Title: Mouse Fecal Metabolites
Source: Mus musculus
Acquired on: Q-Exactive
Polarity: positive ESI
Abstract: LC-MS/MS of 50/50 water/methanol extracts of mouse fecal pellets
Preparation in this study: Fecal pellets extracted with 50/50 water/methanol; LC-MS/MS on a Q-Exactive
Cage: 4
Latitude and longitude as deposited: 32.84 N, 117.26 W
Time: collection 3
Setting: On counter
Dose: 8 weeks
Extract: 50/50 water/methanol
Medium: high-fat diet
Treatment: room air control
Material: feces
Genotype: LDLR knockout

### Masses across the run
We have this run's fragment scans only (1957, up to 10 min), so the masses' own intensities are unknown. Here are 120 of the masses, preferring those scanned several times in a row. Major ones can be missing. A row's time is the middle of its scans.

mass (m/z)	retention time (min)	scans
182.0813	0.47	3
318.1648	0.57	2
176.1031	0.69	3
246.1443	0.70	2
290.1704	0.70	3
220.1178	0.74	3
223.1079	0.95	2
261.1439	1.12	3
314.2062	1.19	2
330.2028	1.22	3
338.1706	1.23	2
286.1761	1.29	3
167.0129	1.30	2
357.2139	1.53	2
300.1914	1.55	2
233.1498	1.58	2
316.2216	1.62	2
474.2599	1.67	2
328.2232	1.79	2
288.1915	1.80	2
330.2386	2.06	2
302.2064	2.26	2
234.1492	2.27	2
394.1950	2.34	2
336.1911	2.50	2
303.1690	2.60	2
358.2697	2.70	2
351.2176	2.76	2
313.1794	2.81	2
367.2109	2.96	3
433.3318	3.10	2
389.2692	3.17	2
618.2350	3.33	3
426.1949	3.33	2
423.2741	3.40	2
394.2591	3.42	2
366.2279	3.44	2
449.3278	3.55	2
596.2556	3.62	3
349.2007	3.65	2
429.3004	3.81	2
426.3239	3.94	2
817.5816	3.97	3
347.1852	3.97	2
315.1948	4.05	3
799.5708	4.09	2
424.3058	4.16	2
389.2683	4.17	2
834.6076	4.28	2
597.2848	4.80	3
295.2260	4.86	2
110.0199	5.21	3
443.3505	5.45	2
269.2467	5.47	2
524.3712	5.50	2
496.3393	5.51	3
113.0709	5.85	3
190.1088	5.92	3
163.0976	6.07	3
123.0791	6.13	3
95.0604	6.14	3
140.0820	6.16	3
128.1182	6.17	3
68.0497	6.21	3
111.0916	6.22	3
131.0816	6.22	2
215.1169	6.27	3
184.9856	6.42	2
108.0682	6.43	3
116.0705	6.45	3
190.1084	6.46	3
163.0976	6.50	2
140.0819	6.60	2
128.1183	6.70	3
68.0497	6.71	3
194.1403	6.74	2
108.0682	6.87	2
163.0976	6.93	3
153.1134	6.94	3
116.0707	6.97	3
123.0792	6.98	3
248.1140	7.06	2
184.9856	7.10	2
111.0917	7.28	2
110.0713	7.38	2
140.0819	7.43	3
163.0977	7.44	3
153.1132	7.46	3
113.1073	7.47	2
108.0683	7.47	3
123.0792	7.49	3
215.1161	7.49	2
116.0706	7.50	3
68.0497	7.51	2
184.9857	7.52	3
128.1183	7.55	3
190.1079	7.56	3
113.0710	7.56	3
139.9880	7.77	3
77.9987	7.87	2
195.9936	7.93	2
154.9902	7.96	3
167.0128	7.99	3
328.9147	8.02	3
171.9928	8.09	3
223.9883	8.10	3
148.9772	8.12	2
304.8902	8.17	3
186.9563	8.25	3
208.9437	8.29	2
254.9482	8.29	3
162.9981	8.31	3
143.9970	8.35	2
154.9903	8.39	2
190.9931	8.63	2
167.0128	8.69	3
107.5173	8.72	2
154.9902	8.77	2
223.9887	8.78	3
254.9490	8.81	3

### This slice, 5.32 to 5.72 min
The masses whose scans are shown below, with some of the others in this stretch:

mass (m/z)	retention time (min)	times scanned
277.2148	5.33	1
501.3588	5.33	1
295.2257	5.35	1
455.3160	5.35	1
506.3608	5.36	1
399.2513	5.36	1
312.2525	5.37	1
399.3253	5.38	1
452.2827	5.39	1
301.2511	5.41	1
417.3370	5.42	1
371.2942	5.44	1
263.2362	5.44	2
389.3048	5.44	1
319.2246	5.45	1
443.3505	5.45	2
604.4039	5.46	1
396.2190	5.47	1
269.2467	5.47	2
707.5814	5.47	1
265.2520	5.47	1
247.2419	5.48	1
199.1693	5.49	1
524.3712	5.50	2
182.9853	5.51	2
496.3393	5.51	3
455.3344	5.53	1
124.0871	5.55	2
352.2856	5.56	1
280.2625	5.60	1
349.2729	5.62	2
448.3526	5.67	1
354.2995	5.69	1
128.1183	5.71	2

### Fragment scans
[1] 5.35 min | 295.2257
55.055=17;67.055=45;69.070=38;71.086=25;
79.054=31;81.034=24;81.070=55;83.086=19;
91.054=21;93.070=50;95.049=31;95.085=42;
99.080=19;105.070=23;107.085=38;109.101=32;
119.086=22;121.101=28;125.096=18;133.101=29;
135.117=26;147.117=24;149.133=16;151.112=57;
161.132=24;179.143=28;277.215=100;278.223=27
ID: C18H31O3+; most likely C18H30O3 as [M+H]+. No structure assigned. (p = 0.99).
Assigned peaks:
277.215 C18H29O2+ loss of H2O
179.143 C12H19O+
161.132 C12H17+
151.112 C10H15O+
149.133 C11H17+
147.117 C11H15+
135.117 C10H15+
133.101 C10H13+
125.096 C8H13O+
121.101 C9H13+
119.086 C9H11+
109.101 C8H13+
107.085 C8H11+
105.070 C8H9+
99.080 C6H11O+
95.085 C7H11+
95.049 C6H7O+
93.070 C7H9+
91.054 C7H7+
83.086 C6H11+
81.070 C6H9+
81.034 C5H5O+
79.054 C6H7+
71.086 C5H11+
69.070 C5H9+
67.055 C5H7+
55.055 C4H7+

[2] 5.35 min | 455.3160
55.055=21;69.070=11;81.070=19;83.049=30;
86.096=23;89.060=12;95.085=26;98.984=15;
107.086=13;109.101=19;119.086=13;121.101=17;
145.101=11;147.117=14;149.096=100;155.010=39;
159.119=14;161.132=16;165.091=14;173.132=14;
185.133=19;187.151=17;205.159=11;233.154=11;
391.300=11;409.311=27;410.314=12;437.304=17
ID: Precursor loses H2O to 437.304, CH2O2 to 409.311, CH2O2 + H2O to 391.300. By mass alone: 173.132 C13H17+, 161.132 C12H17+, 147.117 C11H15+, 145.101 C11H13+, 121.101 C9H13+, 119.086 C9H11+, 109.101 C8H13+, 107.086 C8H11+, 95.085 C7H11+, 89.060 C4H9O2+, 86.096 C5H12N+, 81.070 C6H9+, 69.070 C5H9+, 55.055 C4H7+. No confident formula. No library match.

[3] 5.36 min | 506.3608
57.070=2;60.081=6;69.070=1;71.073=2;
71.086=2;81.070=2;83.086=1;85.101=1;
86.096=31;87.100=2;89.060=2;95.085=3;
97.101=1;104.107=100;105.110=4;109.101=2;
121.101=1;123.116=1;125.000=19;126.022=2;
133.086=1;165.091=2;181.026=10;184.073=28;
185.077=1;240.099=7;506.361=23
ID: C26H53NO6P+; most likely C26H52NO6P as [M+H]+. No structure assigned. (p = 0.92). Class: Glycerophospholipids.
Assigned peaks:
506.361 precursor
240.099 C8H19NO5P+
184.073 C5H15NO4P+
181.026 C5H10O5P+
125.000 C2H6O4P+
104.107 C5H14NO+
86.096 C5H12N+
60.081 C3H10N+

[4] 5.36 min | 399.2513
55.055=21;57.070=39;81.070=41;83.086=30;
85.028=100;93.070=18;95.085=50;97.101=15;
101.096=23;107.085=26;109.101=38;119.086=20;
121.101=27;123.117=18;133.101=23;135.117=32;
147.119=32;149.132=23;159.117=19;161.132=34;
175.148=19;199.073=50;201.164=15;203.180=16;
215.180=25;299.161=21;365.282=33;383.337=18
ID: Likely Tri(butoxyethyl)phosphate, CCCCOCCOP(=O)(OCCOCCCC)OCCOCCCC (C18H39O7P, [M+H]+). (p = 0.84).
Assigned peaks:
299.161 C12H28O6P+
215.180 C16H23+
203.180 C15H23+
201.164 C15H21+
199.073 C6H16O5P+
175.148 C13H19+
161.132 C12H17+
159.117 C12H15+
149.132 C11H17+
135.117 C10H15+
133.101 C10H13+
123.117 C9H15+
121.101 C9H13+
119.086 C9H11+
109.101 C8H13+
107.085 C8H11+
101.096 C6H13O+
97.101 C7H13+
95.085 C7H11+
93.070 C7H9+
85.028 C4H5O2+
83.086 C6H11+
81.070 C6H9+
57.070 C4H9+
55.055 C4H7+
Ranked candidates for C18H39O7P [M+H]+:
Tri(butoxyethyl)phosphate, CCCCOCCOP(=O)(OCCOCCCC)OCCOCCCC (84%)
none of these (16%)

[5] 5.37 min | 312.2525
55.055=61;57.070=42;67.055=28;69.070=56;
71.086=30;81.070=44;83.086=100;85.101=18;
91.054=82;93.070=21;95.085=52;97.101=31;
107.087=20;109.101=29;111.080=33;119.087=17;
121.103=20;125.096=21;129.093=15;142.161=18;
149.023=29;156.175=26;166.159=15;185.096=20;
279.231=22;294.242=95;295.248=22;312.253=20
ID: Appears at about the same time as scan 1, and together they fit one molecule, C18H30O3, as [M+H]+ there and [M+NH4]+ here. The ion is then C18H34NO3+.
Assigned peaks:
312.253 precursor
294.242 C18H32NO2+ loss of H2O
166.159 C11H20N+
156.175 C10H22N+
125.096 C8H13O+
111.080 C7H11O+
109.101 C8H13+
107.087 C8H11+
97.101 C7H13+
95.085 C7H11+
93.070 C7H9+
91.054 C7H7+
85.101 C6H13+
83.086 C6H11+
81.070 C6H9+
71.086 C5H11+
69.070 C5H9+
67.055 C5H7+
57.070 C4H9+
55.055 C4H7+

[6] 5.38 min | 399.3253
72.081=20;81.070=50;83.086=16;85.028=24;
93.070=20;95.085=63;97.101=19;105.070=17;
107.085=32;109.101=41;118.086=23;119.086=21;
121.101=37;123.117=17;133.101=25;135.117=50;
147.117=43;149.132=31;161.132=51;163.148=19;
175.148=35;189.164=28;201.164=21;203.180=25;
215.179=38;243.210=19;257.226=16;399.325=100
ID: C27H43O2+; most likely C27H46O4 as [M+H-2H2O]+. No structure assigned. (p = 0.74). Class: Steroids and steroid derivatives.
Assigned peaks:
399.325 precursor
257.226 C19H29+
243.210 C18H27+
215.179 C16H23+
203.180 C15H23+
201.164 C15H21+
189.164 C14H21+
175.148 C13H19+
163.148 C12H19+
161.132 C12H17+
149.132 C11H17+
147.117 C11H15+
135.117 C10H15+
133.101 C10H13+
123.117 C9H15+
121.101 C9H13+
119.086 C9H11+
109.101 C8H13+
107.085 C8H11+
105.070 C8H9+
97.101 C7H13+
95.085 C7H11+
93.070 C7H9+
85.028 C4H5O2+
83.086 C6H11+
81.070 C6H9+
Ranked candidates:
3beta,7beta-Dihydroxy-5beta-cholestan-26-oic acid, CC(CCCC(C)C1CCC2C3C(O)CC4CC(O)CCC4(C)C3CCC12C)C(=O)O as [M+H-2H2O]+ (21%)
3-hydroxy-5-cholestenoic acid, CC(CCCC(C)C1CCC2C3CC=C4CC(O)CCC4(C)C3CCC12C)C(=O)O as [M+H-H2O]+ (20%)
none of these (59%)

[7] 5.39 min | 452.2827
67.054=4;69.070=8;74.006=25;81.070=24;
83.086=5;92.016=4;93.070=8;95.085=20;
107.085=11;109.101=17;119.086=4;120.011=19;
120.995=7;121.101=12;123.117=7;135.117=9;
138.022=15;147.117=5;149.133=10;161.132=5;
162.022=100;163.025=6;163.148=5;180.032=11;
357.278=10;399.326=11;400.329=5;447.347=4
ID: [M+H]+ of C25H41NO4S; best candidate, uncertain: CC(=O)NC(CS(=O)CC=C(C)CCC=C(C)CCC=C(C)CCC=C(C)C)C(=O)O. (p = 0.52).
Assigned peaks:
357.278 C24H37O2+ loss of CH5NO2S
180.032 C5H10NO4S+
163.148 C12H19+
162.022 C5H8NO3S+
161.132 C12H17+
149.133 C11H17+
147.117 C11H15+
138.022 C3H8NO3S+
135.117 C10H15+
123.117 C9H15+
121.101 C9H13+
120.995 C3H5O3S+
120.011 C3H6NO2S+
119.086 C9H11+
109.101 C8H13+
107.085 C8H11+
95.085 C7H11+
93.070 C7H9+
83.086 C6H11+
81.070 C6H9+
74.006 C2H4NS+
69.070 C5H9+
Ranked candidates for C25H41NO4S [M+H]+:
CC(=O)NC(CS(=O)CC=C(C)CCC=C(C)CCC=C(C)CCC=C(C)C)C(=O)O (52%)
none of these (48%)

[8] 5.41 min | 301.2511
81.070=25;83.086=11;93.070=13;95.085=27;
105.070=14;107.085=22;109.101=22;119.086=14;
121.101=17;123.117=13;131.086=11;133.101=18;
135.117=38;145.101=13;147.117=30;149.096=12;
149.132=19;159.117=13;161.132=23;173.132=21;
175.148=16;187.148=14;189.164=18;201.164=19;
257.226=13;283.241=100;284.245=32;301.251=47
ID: Ion formula probably C21H33O+. (p = 0.84).
Assigned peaks:
301.251 precursor
283.241 C21H31+ loss of H2O
257.226 C19H29+ loss of C2H4O
201.164 C15H21+
189.164 C14H21+
187.148 C14H19+
175.148 C13H19+
173.132 C13H17+
161.132 C12H17+
159.117 C12H15+
149.132 C11H17+
149.096 C10H13O+
147.117 C11H15+
145.101 C11H13+
135.117 C10H15+
133.101 C10H13+
131.086 C10H11+
123.117 C9H15+
121.101 C9H13+
119.086 C9H11+
109.101 C8H13+
107.085 C8H11+
105.070 C8H9+
95.085 C7H11+
93.070 C7H9+
83.086 C6H11+
81.070 C6H9+
Ranked candidates for C21H32O [M+H]+:
Allylestrenol, C=CCC1(O)CCC2C3CCC4=CCCCC4C3CCC21C (10%)
none of these (90%)

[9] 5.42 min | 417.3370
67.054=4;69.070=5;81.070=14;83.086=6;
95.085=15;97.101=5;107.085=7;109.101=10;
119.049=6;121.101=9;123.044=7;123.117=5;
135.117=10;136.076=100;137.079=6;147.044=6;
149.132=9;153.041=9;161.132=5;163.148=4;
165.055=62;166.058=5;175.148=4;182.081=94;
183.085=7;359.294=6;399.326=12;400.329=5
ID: Appears at about the same time as scan 6, and together they fit one molecule, C27H46O4, as [M+H-2H2O]+ there and [M+H-H2O]+ here. That would make the ion C27H45O3+.

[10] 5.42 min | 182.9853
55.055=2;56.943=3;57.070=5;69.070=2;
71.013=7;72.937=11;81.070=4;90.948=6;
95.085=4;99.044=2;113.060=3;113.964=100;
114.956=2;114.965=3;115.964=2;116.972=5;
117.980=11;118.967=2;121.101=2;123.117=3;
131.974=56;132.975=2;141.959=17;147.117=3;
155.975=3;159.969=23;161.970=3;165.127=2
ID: Likely inorganic or metal-containing ion. (p = 0.80)

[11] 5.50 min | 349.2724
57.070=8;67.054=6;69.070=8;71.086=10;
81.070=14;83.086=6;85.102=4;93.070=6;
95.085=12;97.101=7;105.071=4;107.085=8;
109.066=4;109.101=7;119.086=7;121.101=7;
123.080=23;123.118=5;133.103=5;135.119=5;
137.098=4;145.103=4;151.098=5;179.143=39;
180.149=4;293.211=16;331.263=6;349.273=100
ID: Level 3: related to FA 18:3;O, with +C4H6 (+54.0470 Da). So [M+H]+ of C22H36O3. The link is tentative.
Assigned peaks:
349.273 precursor
331.263 C22H35O2+ loss of H2O
179.143 C12H19O+
121.101 C9H13+
119.086 C9H11+
109.101 C8H13+
109.066 C7H9O+
107.085 C8H11+
105.071 C8H9+
97.101 C7H13+
95.085 C7H11+
93.070 C7H9+
83.086 C6H11+
81.070 C6H9+
71.086 C5H11+
69.070 C5H9+
67.054 C5H7+

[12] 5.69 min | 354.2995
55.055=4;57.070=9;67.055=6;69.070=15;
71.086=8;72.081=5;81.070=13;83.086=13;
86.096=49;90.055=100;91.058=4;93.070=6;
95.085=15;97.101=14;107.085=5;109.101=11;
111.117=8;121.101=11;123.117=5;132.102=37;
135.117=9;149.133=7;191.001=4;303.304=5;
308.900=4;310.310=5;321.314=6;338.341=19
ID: C21H40NO3+; most likely C21H39NO3 as [M+H]+. No structure assigned. (p = 0.81).
Assigned peaks:
310.310 C20H40NO+ loss of CO2
149.133 C11H17+
135.117 C10H15+
132.102 C6H14NO2+
123.117 C9H15+
121.101 C9H13+
111.117 C8H15+
109.101 C8H13+
107.085 C8H11+
97.101 C7H13+
95.085 C7H11+
93.070 C7H9+
90.055 C3H8NO2+
86.096 C5H12N+
83.086 C6H11+
81.070 C6H9+
72.081 C4H10N+
71.086 C5H11+
69.070 C5H9+
67.055 C5H7+
57.070 C4H9+

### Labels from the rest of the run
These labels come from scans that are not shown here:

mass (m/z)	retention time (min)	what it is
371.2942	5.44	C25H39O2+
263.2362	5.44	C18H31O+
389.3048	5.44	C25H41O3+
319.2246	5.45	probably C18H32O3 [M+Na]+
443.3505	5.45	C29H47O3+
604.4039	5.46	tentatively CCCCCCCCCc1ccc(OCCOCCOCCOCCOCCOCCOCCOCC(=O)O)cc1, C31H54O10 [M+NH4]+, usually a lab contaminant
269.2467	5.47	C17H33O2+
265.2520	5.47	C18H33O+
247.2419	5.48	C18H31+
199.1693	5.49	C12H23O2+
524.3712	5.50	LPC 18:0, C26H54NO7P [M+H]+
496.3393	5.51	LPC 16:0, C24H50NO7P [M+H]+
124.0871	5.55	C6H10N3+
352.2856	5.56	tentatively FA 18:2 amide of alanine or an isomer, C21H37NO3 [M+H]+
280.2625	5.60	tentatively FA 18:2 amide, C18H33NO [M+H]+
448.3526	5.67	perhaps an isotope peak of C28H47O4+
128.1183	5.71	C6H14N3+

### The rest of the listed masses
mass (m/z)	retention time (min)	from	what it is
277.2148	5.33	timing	probably [M+H-H2O]+ of the molecule that gives 295.2257 (C18H30O3)
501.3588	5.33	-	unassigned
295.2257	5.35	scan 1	probably C18H30O3 [M+H]+
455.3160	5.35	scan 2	unassigned
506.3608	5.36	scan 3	probably C26H52NO6P [M+H]+
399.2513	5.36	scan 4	likely Tri(butoxyethyl)phosphate, C18H39O7P [M+H]+, usually a lab contaminant
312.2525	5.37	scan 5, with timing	probably [M+NH4]+ of the molecule that gives 295.2257 (C18H30O3)
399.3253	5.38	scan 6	probably C27H46O4 [M+H-2H2O]+
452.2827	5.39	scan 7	tentatively CC(=O)NC(CS(=O)CC=C(C)CCC=C(C)CCC=C(C)CCC=C(C)C)C(=O)O, C25H41NO4S [M+H]+
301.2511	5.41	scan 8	tentatively C21H33O+
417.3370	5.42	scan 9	probably C27H45O3+ (the spectrum may be mixed)
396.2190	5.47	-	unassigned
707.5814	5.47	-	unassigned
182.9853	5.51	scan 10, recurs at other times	probably an inorganic or metal-containing ion (perhaps background, or a peak's tail)
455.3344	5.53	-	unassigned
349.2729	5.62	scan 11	probably C22H36O3 [M+H]+
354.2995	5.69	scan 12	probably C21H39NO3 [M+H]+

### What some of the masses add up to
- At 5.35 min, 3 masses probably come from one molecule, C18H30O3: 295.2257 [M+H]+, 312.2525 [M+NH4]+ and 277.2148 [M+H-H2O]+.